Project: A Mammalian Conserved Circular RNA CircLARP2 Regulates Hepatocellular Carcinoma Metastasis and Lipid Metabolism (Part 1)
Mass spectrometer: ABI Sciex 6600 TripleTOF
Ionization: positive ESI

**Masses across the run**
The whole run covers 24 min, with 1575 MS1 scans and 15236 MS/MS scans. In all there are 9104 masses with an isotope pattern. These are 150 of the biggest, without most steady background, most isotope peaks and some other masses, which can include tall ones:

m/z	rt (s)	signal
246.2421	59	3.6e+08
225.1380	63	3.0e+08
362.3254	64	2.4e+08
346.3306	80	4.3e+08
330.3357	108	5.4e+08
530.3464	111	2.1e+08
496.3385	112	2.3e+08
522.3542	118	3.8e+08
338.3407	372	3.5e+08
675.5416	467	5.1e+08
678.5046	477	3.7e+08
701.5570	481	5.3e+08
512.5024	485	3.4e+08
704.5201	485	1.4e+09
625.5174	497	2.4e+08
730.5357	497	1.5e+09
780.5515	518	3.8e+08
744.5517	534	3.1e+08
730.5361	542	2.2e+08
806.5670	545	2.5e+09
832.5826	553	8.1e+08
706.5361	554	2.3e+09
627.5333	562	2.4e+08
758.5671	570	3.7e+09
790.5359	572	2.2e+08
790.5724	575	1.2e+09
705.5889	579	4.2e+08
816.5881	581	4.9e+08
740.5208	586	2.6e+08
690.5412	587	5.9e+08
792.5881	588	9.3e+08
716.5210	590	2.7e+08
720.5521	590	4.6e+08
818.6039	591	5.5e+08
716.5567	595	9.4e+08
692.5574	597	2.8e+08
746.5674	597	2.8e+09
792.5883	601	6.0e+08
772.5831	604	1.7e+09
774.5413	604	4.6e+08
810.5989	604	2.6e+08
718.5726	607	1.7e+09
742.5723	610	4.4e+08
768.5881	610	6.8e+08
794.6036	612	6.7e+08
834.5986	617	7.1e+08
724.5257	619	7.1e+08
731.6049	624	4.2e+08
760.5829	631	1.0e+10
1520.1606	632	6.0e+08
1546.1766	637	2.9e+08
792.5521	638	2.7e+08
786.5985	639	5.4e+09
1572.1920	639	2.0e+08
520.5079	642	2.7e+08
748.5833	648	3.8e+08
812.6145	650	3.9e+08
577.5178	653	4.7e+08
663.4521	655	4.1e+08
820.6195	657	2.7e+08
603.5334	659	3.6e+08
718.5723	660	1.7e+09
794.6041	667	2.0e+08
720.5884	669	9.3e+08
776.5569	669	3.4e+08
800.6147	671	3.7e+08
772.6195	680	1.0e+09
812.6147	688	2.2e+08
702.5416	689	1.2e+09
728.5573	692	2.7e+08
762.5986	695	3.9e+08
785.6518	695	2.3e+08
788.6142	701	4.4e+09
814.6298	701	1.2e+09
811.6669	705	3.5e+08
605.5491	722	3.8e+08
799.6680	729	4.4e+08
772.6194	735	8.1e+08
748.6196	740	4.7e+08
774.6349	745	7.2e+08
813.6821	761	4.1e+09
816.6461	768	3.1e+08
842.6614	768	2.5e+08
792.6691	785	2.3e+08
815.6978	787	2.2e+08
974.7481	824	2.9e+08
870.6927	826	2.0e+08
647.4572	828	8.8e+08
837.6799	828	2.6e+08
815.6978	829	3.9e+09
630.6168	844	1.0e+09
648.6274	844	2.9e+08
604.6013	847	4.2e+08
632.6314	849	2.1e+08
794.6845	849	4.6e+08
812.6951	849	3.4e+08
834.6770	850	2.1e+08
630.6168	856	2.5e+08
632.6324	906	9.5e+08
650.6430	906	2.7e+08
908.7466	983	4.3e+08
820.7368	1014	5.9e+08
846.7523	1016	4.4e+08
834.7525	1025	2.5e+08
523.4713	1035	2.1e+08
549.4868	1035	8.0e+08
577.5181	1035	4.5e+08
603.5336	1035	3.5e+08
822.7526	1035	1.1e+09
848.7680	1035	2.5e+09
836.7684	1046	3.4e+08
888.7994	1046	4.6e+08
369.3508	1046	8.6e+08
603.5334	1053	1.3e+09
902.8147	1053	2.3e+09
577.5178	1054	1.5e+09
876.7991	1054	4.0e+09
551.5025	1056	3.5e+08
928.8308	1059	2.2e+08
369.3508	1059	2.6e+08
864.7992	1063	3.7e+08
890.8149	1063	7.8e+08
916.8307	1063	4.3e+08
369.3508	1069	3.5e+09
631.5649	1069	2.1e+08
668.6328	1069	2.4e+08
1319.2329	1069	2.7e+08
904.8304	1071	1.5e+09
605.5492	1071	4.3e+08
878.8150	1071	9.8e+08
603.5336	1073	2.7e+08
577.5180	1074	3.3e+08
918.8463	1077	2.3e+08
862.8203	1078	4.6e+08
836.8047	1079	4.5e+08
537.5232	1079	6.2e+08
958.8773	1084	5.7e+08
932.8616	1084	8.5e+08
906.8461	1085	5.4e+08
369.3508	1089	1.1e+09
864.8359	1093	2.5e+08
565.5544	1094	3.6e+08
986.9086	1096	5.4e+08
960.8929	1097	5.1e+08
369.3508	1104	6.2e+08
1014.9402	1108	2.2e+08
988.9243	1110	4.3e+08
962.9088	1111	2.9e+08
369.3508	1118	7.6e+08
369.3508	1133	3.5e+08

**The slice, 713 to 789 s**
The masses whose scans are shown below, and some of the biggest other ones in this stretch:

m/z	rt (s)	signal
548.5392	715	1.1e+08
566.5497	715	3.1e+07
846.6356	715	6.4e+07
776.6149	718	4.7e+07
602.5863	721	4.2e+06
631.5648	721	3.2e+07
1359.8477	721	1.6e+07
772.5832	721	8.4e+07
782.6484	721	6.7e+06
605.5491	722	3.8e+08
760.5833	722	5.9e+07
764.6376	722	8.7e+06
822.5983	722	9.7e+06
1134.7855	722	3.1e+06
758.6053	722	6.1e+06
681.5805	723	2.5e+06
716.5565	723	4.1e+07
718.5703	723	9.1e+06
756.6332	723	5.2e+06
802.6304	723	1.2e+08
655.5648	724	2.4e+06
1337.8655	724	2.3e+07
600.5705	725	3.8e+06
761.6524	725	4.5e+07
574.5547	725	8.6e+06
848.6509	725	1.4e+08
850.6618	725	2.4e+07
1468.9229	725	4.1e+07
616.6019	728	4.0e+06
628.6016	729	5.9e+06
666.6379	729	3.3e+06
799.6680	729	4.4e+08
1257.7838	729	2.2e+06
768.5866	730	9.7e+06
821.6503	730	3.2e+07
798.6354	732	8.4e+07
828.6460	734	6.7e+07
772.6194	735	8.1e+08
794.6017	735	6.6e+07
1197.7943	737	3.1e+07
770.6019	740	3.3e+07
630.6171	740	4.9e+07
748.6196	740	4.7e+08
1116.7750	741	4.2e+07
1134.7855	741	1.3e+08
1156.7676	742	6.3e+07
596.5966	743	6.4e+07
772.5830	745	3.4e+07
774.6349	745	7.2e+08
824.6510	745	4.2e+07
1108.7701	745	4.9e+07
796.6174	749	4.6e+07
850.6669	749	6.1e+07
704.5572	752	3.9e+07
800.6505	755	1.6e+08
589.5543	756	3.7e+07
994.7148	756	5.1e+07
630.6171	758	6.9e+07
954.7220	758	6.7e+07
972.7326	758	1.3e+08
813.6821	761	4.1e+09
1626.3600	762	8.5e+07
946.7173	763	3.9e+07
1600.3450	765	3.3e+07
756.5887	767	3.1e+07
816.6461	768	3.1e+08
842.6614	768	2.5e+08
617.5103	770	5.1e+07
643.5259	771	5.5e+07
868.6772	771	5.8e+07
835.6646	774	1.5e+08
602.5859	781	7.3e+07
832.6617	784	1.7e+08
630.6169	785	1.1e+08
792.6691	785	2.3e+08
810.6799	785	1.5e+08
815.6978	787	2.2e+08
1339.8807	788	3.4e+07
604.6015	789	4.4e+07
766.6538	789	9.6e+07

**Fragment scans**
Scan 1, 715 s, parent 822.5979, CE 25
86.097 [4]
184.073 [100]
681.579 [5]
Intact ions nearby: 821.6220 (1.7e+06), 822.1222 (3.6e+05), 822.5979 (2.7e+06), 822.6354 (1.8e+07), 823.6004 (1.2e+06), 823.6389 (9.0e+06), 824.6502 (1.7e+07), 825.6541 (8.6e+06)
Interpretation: Ion C47H85NO8P+, likely [M+H]+ of C47H84NO8P; structure open. Class: Glycerophospholipids. The spectrum may be mixed.
Fragment ions: 184.073 C5H15NO4P+

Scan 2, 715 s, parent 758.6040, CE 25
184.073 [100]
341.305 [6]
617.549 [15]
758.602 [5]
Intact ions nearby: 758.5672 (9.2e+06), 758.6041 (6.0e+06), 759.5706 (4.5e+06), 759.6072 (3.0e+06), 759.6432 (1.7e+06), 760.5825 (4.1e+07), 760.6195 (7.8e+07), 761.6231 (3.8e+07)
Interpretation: Ion C43H85NO7P+, likely [M+H]+ of C43H84NO7P; structure open. Class: Glycerophospholipids. The spectrum may be mixed.
Fragment ions: 184.073 C5H15NO4P+; 341.305 C21H41O3+; 617.549 C40H73O4+; 758.602 precursor

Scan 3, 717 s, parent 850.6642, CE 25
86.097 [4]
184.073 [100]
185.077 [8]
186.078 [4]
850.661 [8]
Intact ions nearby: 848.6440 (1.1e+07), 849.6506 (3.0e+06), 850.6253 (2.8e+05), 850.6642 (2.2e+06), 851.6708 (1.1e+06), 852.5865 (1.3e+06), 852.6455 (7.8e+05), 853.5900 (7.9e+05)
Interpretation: Level 3: PC O-42:5 | C50H92NO7P | [M+H]+.
Fragment ions: 86.097 C5H12N+; 184.073 C5H15NO4P+; 850.661 precursor

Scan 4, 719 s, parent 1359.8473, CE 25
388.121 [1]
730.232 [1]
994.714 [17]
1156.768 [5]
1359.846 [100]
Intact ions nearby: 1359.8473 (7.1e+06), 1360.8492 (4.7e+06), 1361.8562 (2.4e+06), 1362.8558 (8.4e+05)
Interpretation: Ion C68H124N2NaO23+, likely [M+Na]+ of C68H124N2O23; structure open.
Fragment ions: 388.121 C14H23NNaO10+; 1359.846 precursor

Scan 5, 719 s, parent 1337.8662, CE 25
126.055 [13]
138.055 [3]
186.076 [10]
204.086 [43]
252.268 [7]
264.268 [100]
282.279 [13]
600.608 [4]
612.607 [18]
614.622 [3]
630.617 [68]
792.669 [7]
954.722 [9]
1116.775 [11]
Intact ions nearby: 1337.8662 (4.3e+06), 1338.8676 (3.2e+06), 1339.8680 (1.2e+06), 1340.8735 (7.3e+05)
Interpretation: Ion C68H125N2O23+, likely [M+H]+ of C68H124N2O23; structure open. Class: Sphingolipids.
Structure candidates for C68H124N2O23 [M+H]+, most likely first: Gb4Cer d18:1/24:1, CCCCCCCCC=CCCCCCCCCCCCCCC(=O)NC(COC1OC(CO)C(OC2OC(CO)C(OC3OC(CO)C(O)C(OC4OC(CO)C(O)C(O)C4NC(C)=O)C3O)C(O)C2O)C(O)C1O)C(O)C=CCCCCCCCCCCCCC (0.08); CCCCCCCCC=CCCCCCCCCCCCCCC(=O)NC(COC1OC(CO)C(OC2OC(COC3OC(CO)C(O)C(O)C3NC(C)=O)C(O)C(OC3OC(CO)C(O)C(O)C3O)C2O)C(O)C1O)C(O)C=CCCCCCCCCCCCCC (0.03); iGb4Cer d18:1/24:1, CCCCCCCCC=CCCCCCCCCCCCCCC(=O)NC(COC1OC(CO)C(OC2OC(CO)C(O)C(OC3OC(CO)C(O)C(OC4OC(CO)C(O)C(O)C4NC(C)=O)C3O)C2O)C(O)C1O)C(O)C=CCCCCCCCCCCCCC (0.03); CCCCCCCCC=CCCCCCCCCCCCCCC(=O)NC(COC1OC(CO)C(OC2OC(CO)C(OC3OC(CO)C(O)C(O)C3NC(C)=O)C(OC3OC(CO)C(O)C(O)C3O)C2O)C(O)C1O)C(O)C=CCCCCCCCCCCCCC (0.03); something else (0.83)
Fragment ions: 126.055 C6H8NO2+; 186.076 C8H12NO4+; 204.086 C8H14NO5+; 252.268 C17H34N+; 264.268 C18H34N+; 282.279 C18H36NO+

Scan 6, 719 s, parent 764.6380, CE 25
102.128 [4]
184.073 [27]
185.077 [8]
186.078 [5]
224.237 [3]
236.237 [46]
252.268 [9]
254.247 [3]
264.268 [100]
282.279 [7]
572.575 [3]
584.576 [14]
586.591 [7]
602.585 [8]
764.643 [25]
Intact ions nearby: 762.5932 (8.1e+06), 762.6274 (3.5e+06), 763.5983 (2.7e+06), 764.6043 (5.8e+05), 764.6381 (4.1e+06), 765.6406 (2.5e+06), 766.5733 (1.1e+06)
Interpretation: Ion formula C46H86NO7+; adduct and structure open. Class: Sphingolipids.
Fragment ions: 236.237 C16H30N+; 252.268 C17H34N+; 264.268 C18H34N+; 282.279 C18H36NO+; 584.576 C40H74NO+; 586.591 C40H76NO+; 764.643 precursor

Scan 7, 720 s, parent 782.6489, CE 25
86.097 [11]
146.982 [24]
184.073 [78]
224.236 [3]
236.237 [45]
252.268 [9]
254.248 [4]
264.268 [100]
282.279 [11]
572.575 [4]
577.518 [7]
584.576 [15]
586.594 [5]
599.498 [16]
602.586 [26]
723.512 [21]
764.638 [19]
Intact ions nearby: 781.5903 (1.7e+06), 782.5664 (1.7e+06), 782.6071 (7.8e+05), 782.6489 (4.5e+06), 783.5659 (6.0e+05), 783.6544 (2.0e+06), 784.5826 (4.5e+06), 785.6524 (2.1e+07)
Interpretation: Lipid: HexCer 40:2;O2 (C46H87NO8, [M+H]+).
Fragment ions: 236.237 C16H30N+; 252.268 C17H34N+; 254.248 C16H32NO+; 264.268 C18H34N+; 282.279 C18H36NO+; 577.518 C37H69O4+; 584.576 C40H74NO+; 586.594 C40H76NO+; 602.586 C40H76NO2+; 764.638 C46H86NO7+ (loss of H2O)

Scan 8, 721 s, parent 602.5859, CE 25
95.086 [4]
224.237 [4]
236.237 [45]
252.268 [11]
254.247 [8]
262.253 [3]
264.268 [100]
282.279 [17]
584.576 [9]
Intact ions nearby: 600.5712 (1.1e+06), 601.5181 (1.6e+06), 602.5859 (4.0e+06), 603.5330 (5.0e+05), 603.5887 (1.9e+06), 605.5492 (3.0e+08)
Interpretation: Ion formula C40H76NO2+; adduct and structure open. Class: Sphingolipids.
Fragment ions: 224.237 C15H30N+; 236.237 C16H30N+; 252.268 C17H34N+; 254.247 C16H32NO+; 264.268 C18H34N+; 282.279 C18H36NO+; 584.576 C40H74NO+ (loss of H2O)

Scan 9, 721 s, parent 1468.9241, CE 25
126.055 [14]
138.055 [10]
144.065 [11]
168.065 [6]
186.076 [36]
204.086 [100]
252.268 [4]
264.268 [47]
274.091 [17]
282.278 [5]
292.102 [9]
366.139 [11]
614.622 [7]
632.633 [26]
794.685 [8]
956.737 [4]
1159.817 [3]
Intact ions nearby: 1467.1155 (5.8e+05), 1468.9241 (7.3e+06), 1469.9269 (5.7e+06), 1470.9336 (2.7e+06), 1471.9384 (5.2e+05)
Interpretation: [M+H]+ of C73H133N3O26; a weak lead is GM2 d18:1/24:0, CCCCCCCCCCCCCC=CC(O)C(COC1OC(CO)C(OC2OC(CO)C(OC3OC(CO)C(O)C(O)C3NC(C)=O)C(OC3(C(=O)O)CC(O)C(NC(C)=O)C(C(O)C(O)CO)O3)C2O)C(O)C1O)NC(=O)CCCCCCCCCCCCCCCCCCCCCCC or something close to it. Class: Sphingolipids.
Structure candidates for C73H133N3O26 [M+H]+, most likely first: GM2 d18:1/24:0, CCCCCCCCCCCCCC=CC(O)C(COC1OC(CO)C(OC2OC(CO)C(OC3OC(CO)C(O)C(O)C3NC(C)=O)C(OC3(C(=O)O)CC(O)C(NC(C)=O)C(C(O)C(O)CO)O3)C2O)C(O)C1O)NC(=O)CCCCCCCCCCCCCCCCCCCCCCC (0.37); something else (0.63)
Fragment ions: 126.055 C6H8NO2+; 138.055 C7H8NO2+; 144.065 C6H10NO3+; 168.065 C8H10NO3+; 186.076 C8H12NO4+; 204.086 C8H14NO5+; 264.268 C18H34N+; 274.091 C11H16NO7+; 292.102 C11H18NO8+; 366.139 C14H24NO10+

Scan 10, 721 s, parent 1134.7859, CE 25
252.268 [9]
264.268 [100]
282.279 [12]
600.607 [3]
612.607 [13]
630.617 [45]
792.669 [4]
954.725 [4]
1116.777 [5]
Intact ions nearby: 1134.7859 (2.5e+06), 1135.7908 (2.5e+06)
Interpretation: Ion C60H112NO18+, likely [M+H]+ of C60H111NO18; structure open. Class: Sphingolipids.
Fragment ions: 252.268 C17H34N+; 264.268 C18H34N+; 282.279 C18H36NO+; 630.617 C42H80NO2+; 954.725 C54H100NO12+; 1116.777 C60H110NO17+ (loss of H2O)

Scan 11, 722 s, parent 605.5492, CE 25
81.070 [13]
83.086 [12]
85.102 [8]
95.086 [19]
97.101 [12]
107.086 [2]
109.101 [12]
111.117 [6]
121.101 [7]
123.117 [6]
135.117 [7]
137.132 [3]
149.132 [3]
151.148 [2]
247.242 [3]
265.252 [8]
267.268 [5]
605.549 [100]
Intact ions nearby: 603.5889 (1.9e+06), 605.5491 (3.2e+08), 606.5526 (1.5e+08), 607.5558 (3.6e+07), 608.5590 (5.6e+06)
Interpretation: Ion formula C39H73O4+; adduct and structure open. Class: Glycerolipids.
Fragment ions: 81.070 C6H9+; 83.086 C6H11+; 85.102 C6H13+; 95.086 C7H11+; 97.101 C7H13+; 107.086 C8H11+; 109.101 C8H13+; 111.117 C8H15+; 121.101 C9H13+; 123.117 C9H15+; 135.117 C10H15+; 137.132 C10H17+; 149.132 C11H17+; 151.148 C11H19+; 247.242 C18H31+; 265.252 C18H33O+; 267.268 C18H35O+; 605.549 precursor

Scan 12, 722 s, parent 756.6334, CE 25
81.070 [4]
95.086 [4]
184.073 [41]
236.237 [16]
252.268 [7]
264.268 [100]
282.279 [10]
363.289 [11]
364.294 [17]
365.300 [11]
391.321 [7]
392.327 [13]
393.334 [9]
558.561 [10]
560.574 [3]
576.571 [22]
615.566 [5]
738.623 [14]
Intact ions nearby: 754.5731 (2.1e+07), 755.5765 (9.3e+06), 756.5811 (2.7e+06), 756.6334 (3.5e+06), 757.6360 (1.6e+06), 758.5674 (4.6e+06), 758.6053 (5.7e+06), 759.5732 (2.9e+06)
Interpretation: Lipid: HexCer 18:1;O2/20:0 (C44H85NO8, [M+H]+).
Fragment ions: 95.086 C7H11+; 236.237 C16H30N+; 252.268 C17H34N+; 264.268 C18H34N+; 282.279 C18H36NO+; 363.289 C23H39O3+; 391.321 C25H43O3+; 558.561 C38H72NO+; 576.571 C38H74NO2+; 738.623 C44H84NO7+ (loss of H2O)

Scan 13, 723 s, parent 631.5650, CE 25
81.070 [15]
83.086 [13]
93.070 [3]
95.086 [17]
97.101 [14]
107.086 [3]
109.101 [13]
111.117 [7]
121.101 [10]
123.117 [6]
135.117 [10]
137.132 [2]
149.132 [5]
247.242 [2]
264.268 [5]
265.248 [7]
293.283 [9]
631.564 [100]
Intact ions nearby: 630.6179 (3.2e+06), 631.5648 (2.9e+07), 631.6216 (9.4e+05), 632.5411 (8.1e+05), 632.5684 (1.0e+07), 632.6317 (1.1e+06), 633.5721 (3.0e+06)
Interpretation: Ion formula C41H75O4+; adduct and structure open. Class: Glycerolipids.
Fragment ions: 81.070 C6H9+; 83.086 C6H11+; 93.070 C7H9+; 95.086 C7H11+; 97.101 C7H13+; 107.086 C8H11+; 109.101 C8H13+; 111.117 C8H15+; 121.101 C9H13+; 123.117 C9H15+; 135.117 C10H15+; 137.132 C10H17+; 149.132 C11H17+; 247.242 C18H31+; 293.283 C20H37O+; 631.564 precursor

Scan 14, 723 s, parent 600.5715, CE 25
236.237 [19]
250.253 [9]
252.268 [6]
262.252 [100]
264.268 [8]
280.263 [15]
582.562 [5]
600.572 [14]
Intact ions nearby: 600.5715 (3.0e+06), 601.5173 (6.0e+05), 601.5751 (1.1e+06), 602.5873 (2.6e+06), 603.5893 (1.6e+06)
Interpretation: Ion formula C40H74NO2+; adduct and structure open.
Fragment ions: 236.237 C16H30N+; 250.253 C17H32N+; 252.268 C17H34N+; 262.252 C18H32N+; 264.268 C18H34N+; 280.263 C18H34NO+; 582.562 C40H72NO+ (loss of H2O); 600.572 precursor

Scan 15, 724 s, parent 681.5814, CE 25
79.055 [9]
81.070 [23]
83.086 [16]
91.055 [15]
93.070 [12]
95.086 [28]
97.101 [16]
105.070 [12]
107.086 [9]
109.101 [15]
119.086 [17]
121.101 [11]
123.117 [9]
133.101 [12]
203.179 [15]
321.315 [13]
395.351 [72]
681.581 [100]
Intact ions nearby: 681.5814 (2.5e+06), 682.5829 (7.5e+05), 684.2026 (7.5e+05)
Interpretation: Ion C45H77O4+, likely [M+H-H2O]+ of C45H78O5; structure open. Class: Glycerolipids.
Fragment ions: 79.055 C6H7+; 81.070 C6H9+; 83.086 C6H11+; 91.055 C7H7+; 93.070 C7H9+; 95.086 C7H11+; 97.101 C7H13+; 105.070 C8H9+; 107.086 C8H11+; 109.101 C8H13+; 119.086 C9H11+; 121.101 C9H13+; 123.117 C9H15+; 133.101 C10H13+; 203.179 C15H23+; 321.315 C22H41O+; 395.351 C25H47O3+; 681.581 precursor

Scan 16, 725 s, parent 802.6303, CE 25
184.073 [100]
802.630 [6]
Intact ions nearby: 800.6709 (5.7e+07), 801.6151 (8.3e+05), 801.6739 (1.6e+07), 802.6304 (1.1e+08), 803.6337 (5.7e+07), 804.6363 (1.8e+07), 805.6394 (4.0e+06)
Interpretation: Lipid PC 37:1 (C45H88NO8P, [M+H]+); chains and positions are not fixed.
Fragment ions: 184.073 C5H15NO4P+; 802.630 precursor

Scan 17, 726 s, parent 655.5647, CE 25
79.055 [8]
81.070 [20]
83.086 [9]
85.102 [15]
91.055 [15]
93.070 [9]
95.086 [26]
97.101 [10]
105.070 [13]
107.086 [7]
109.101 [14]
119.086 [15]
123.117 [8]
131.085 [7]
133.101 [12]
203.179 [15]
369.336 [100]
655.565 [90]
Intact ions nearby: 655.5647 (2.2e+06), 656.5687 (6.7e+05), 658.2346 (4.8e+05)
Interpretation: Best ion formula, uncertain: C43H75O4+.
Fragment ions: 79.055 C6H7+; 81.070 C6H9+; 83.086 C6H11+; 85.102 C6H13+; 91.055 C7H7+; 93.070 C7H9+; 95.086 C7H11+; 97.101 C7H13+; 105.070 C8H9+; 107.086 C8H11+; 109.101 C8H13+; 119.086 C9H11+; 123.117 C9H15+; 131.085 C10H11+; 133.101 C10H13+; 203.179 C15H23+; 369.336 C23H45O3+; 655.565 precursor

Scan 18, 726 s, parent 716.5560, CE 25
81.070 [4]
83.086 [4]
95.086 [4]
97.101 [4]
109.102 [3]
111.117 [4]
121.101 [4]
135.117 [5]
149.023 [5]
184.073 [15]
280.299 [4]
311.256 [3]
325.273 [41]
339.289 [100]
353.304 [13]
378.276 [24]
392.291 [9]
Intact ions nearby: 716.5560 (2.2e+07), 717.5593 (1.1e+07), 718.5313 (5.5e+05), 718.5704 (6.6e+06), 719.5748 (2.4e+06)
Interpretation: Ion C40H79NO7P+, likely [M+H]+ of C40H78NO7P; structure open. Class: Glycerophospholipids.
Fragment ions: 95.086 C7H11+; 121.101 C9H13+; 135.117 C10H15+; 149.023 C8H5O3+; 184.073 C5H15NO4P+; 339.289 C21H39O3+; 378.276 C23H38O4+•

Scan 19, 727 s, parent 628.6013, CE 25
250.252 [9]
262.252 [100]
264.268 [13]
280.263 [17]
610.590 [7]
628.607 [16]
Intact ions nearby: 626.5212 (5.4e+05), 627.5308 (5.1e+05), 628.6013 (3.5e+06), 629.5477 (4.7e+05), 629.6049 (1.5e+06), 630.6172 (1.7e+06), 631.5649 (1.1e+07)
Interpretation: Ion C42H78NO2+, likely [M+H-H2O]+ of C42H79NO3; structure open.
Fragment ions: 250.252 C17H32N+; 262.252 C18H32N+; 264.268 C18H34N+; 280.263 C18H34NO+; 628.607 precursor

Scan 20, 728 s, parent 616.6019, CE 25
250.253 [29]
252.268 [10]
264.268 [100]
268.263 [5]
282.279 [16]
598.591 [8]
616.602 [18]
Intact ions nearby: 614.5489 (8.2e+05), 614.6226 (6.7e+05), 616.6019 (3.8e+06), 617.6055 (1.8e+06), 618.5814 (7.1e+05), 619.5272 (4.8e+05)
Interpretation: Ion formula C41H78NO2+; adduct and structure open. Class: Sphingolipids.
Fragment ions: 250.253 C17H32N+; 252.268 C17H34N+; 264.268 C18H34N+; 268.263 C17H34NO+; 282.279 C18H36NO+; 598.591 C41H76NO+ (loss of H2O); 616.602 precursor

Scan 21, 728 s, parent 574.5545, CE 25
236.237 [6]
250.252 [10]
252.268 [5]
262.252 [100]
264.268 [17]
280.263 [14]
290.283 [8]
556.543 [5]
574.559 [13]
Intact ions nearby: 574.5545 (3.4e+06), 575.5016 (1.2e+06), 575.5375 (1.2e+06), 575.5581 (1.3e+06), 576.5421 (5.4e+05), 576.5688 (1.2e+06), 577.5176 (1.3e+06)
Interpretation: Ion C38H72NO2+, likely [M+H-H2O]+ of C38H73NO3; structure open. Class: Fatty Acyls.
Fragment ions: 236.237 C16H30N+; 250.252 C17H32N+; 252.268 C17H34N+; 262.252 C18H32N+; 264.268 C18H34N+; 280.263 C18H34NO+; 574.559 precursor

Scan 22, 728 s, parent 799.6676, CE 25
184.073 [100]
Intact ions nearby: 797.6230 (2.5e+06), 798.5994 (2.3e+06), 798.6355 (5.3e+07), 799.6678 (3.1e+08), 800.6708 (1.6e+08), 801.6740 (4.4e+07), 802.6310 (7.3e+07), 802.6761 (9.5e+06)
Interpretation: Lipid SM 41:2;O2 (C46H91N2O6P, [M+H]+); chains and positions are not fixed.
Fragment ions: 184.073 C5H15NO4P+

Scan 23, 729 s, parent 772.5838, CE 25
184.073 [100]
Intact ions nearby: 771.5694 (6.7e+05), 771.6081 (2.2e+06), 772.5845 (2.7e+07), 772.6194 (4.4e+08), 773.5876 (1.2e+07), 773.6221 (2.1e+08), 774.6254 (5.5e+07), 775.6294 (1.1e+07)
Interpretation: Best ion formula, uncertain: C43H83NO8P+.
Fragment ions: 184.073 C5H15NO4P+

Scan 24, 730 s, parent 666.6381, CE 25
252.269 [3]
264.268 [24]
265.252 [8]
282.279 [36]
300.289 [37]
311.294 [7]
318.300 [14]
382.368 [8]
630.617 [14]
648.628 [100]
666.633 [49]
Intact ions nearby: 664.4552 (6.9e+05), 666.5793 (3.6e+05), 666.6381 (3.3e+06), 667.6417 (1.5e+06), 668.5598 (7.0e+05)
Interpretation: Ion formula C42H84NO4+; adduct and structure open. Class: Sphingolipids.
Fragment ions: 264.268 C18H34N+; 265.252 C18H33O+; 282.279 C18H36NO+; 300.289 C18H38NO2+; 311.294 C20H39O2+; 318.300 C18H40NO3+; 382.368 C24H48NO2+; 630.617 C42H80NO2+ (loss of 2 H2O); 648.628 C42H82NO3+ (loss of H2O); 666.633 precursor

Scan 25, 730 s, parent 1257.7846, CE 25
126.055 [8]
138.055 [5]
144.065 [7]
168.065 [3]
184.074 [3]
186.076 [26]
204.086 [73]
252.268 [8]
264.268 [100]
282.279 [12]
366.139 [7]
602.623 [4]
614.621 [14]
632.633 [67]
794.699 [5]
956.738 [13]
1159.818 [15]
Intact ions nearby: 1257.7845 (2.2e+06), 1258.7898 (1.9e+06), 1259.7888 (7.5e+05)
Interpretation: Fragments with one fitting formula: 144.065 C6H10NO3+, 126.055 C6H8NO2+.

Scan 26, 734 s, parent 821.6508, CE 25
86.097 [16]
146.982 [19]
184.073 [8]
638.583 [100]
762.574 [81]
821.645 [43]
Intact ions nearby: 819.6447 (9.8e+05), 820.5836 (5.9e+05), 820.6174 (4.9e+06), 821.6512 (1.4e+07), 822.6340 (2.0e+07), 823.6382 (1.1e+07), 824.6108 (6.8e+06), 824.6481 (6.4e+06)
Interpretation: Comes out with scan 22, and together they fit one molecule, C46H91N2O6P, as [M+H]+ there and [M+Na]+ here. So this ion is probably C46H91N2NaO6P+.
Fragment ions: 86.097 C5H12N+; 146.982 C2H5NaO4P+; 638.583 C41H77NNaO2+; 821.645 precursor

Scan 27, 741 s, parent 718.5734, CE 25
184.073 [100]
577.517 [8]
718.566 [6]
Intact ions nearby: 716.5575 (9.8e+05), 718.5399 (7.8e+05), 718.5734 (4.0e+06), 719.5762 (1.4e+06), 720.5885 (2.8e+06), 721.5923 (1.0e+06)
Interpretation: Ion C40H81NO7P+, likely [M+H]+ of C40H80NO7P; structure open.
Fragment ions: 184.073 C5H15NO4P+

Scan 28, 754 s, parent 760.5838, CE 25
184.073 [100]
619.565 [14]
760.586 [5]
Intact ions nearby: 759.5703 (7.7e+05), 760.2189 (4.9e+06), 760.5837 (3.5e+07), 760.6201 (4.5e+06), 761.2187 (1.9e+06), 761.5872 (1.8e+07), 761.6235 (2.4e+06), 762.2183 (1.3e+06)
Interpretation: Ion formula C42H83NO8P+; adduct and structure open. Class: Glycerophospholipids.
Fragment ions: 184.073 C5H15NO4P+; 619.565 C40H75O4+; 760.586 precursor

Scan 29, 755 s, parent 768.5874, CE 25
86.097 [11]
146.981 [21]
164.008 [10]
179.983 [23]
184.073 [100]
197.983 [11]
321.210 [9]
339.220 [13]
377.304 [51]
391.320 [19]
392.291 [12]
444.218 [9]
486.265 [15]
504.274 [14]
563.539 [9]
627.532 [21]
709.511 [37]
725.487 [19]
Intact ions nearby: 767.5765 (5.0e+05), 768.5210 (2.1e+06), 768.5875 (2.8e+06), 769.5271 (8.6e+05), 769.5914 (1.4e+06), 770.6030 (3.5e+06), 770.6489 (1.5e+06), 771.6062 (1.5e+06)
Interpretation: Fragments with one fitting formula: 86.097 C5H12N+.

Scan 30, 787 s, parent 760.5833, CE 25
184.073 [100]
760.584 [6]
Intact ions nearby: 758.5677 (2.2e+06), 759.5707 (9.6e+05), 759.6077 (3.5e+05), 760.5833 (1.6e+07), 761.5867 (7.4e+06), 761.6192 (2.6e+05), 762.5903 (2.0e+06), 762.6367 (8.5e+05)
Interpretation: Ion C42H83NO8P+, likely [M+H]+ of C42H82NO8P; structure open. Class: Glycerophospholipids.
Fragment ions: 184.073 C5H15NO4P+; 760.584 precursor

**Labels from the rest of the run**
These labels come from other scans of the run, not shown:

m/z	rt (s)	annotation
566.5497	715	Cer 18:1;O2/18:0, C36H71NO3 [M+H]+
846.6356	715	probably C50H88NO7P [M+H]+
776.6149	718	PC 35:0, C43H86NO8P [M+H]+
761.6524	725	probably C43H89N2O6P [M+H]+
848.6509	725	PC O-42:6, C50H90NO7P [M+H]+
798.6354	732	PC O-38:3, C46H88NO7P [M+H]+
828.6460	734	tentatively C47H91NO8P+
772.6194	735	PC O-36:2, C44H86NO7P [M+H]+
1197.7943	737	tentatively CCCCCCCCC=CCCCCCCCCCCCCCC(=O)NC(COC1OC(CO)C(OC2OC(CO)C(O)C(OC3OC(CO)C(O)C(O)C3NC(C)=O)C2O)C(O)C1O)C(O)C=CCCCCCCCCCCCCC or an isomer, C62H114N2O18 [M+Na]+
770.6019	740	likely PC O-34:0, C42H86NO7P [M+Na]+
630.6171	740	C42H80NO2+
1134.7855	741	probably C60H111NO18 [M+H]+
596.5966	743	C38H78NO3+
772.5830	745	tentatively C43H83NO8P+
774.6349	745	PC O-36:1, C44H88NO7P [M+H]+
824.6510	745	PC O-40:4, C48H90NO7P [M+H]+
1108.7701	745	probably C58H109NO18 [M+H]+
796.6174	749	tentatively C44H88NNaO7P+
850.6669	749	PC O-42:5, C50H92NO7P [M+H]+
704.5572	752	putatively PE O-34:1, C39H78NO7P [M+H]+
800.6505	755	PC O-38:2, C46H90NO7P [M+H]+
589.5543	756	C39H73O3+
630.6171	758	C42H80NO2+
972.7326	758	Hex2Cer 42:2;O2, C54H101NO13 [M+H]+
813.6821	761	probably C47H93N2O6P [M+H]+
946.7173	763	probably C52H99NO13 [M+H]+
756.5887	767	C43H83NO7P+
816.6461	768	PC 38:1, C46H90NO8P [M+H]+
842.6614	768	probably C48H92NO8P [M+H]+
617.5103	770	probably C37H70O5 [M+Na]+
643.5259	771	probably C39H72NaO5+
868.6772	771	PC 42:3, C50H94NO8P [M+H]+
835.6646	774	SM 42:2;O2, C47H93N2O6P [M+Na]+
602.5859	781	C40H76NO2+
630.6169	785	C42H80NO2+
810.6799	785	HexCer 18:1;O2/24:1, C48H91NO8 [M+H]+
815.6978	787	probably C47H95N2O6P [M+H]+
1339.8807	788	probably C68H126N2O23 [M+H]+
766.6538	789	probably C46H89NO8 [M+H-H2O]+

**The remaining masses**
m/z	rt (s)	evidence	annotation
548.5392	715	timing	probably [M+H-H2O]+ of the molecule that gives 566.5497 (Cer 18:1;O2/18:0)
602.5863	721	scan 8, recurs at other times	C40H76NO2+ (perhaps background, or a peak's tail)
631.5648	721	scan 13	C41H75O4+
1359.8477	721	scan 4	probably C68H124N2O23 [M+Na]+
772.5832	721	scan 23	tentatively C43H83NO8P+
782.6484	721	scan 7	HexCer 40:2;O2, C46H87NO8 [M+H]+
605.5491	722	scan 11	C39H73O4+
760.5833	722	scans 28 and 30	probably C42H82NO8P [M+H]+
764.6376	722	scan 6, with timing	probably [M+H-H2O]+ of the molecule that gives 782.6484 (HexCer 40:2;O2)
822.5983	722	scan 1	probably C47H84NO8P [M+H]+ (the spectrum may be mixed)
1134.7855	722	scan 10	probably C60H111NO18 [M+H]+
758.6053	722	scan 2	probably C43H84NO7P [M+H]+ (the spectrum may be mixed)
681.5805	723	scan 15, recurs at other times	probably C45H78O5 [M+H-H2O]+ (perhaps background, or a peak's tail)
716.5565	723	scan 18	probably C40H78NO7P [M+H]+
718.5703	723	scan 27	probably C40H80NO7P [M+H]+
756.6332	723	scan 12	HexCer 18:1;O2/20:0, C44H85NO8 [M+H]+
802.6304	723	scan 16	PC 37:1, C45H88NO8P [M+H]+
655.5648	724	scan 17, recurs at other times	tentatively C43H75O4+ (perhaps background, or a peak's tail)
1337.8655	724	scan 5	probably C68H124N2O23 [M+H]+
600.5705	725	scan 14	C40H74NO2+
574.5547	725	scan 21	probably C38H73NO3 [M+H-H2O]+
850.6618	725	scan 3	PC O-42:5, C50H92NO7P [M+H]+
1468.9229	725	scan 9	tentatively GM2 d18:1/24:0 or an isomer, C73H133N3O26 [M+H]+
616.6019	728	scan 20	C41H78NO2+
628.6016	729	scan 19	probably C42H79NO3 [M+H-H2O]+
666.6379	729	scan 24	C42H84NO4+
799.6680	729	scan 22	SM 41:2;O2, C46H91N2O6P [M+H]+
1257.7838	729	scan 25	no label
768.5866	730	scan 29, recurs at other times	no label (perhaps background, or a peak's tail)
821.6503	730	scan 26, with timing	probably [M+Na]+ of the molecule that gives 799.6680 (SM 41:2;O2)
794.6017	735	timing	probably [M+Na]+ of the molecule that gives 772.6194 (PC O-36:2)
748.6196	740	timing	probably [M+H]+ of the molecule that gives 770.6019 (likely PC O-34:0)
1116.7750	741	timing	probably [M+H-H2O]+ of the molecule that gives 1134.7855 (C60H111NO18)
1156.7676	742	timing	probably [M+Na]+ of the molecule that gives 1134.7855 (C60H111NO18)
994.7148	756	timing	probably [M+Na]+ of the molecule that gives 972.7326 (Hex2Cer 42:2;O2)
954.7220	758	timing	probably [M+H-H2O]+ of the molecule that gives 972.7326 (Hex2Cer 42:2;O2)
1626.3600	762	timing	probably [2M+H]+ of the molecule that gives 813.6821 (C47H93N2O6P)
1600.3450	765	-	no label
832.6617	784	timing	probably [M+Na]+ of the molecule that gives 810.6799 (HexCer 18:1;O2/24:1)
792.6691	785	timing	probably [M+H-H2O]+ of the molecule that gives 810.6799 (HexCer 18:1;O2/24:1)
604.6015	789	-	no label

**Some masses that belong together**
- At 715 s, 2 masses probably come from one molecule, Cer 18:1;O2/18:0 (C36H71NO3): 566.5497 [M+H]+ and 548.5392 [M+H-H2O]+.
- At 721 s, 2 masses probably come from one molecule, HexCer 40:2;O2 (C46H87NO8): 782.6484 [M+H]+ and 764.6376 [M+H-H2O]+.
- At 729 s, 2 masses probably come from one molecule, SM 41:2;O2 (C46H91N2O6P): 799.6680 [M+H]+ and 821.6503 [M+Na]+.
- At 735 s, 2 masses probably come from one molecule, PC O-36:2 (C44H86NO7P): 772.6194 [M+H]+ and 794.6017 [M+Na]+.
- At 740 s, 2 masses probably come from one molecule, likely PC O-34:0 (C42H86NO7P): 770.6019 [M+Na]+ and 748.6196 [M+H]+.
- At 741 s, 3 masses probably come from one molecule, C60H111NO18: 1134.7855 [M+H]+, 1156.7676 [M+Na]+ and 1116.7750 [M+H-H2O]+.
- At 758 s, 3 masses probably come from one molecule, Hex2Cer 42:2;O2 (C54H101NO13): 972.7326 [M+H]+, 994.7148 [M+Na]+ and 954.7220 [M+H-H2O]+.
- At 761 s, 2 masses probably come from one molecule, C47H93N2O6P: 813.6821 [M+H]+ and 1626.3600 [2M+H]+.
- At 785 s, 3 masses probably come from one molecule, HexCer 18:1;O2/24:1 (C48H91NO8): 810.6799 [M+H]+, 832.6617 [M+Na]+ and 792.6691 [M+H-H2O]+.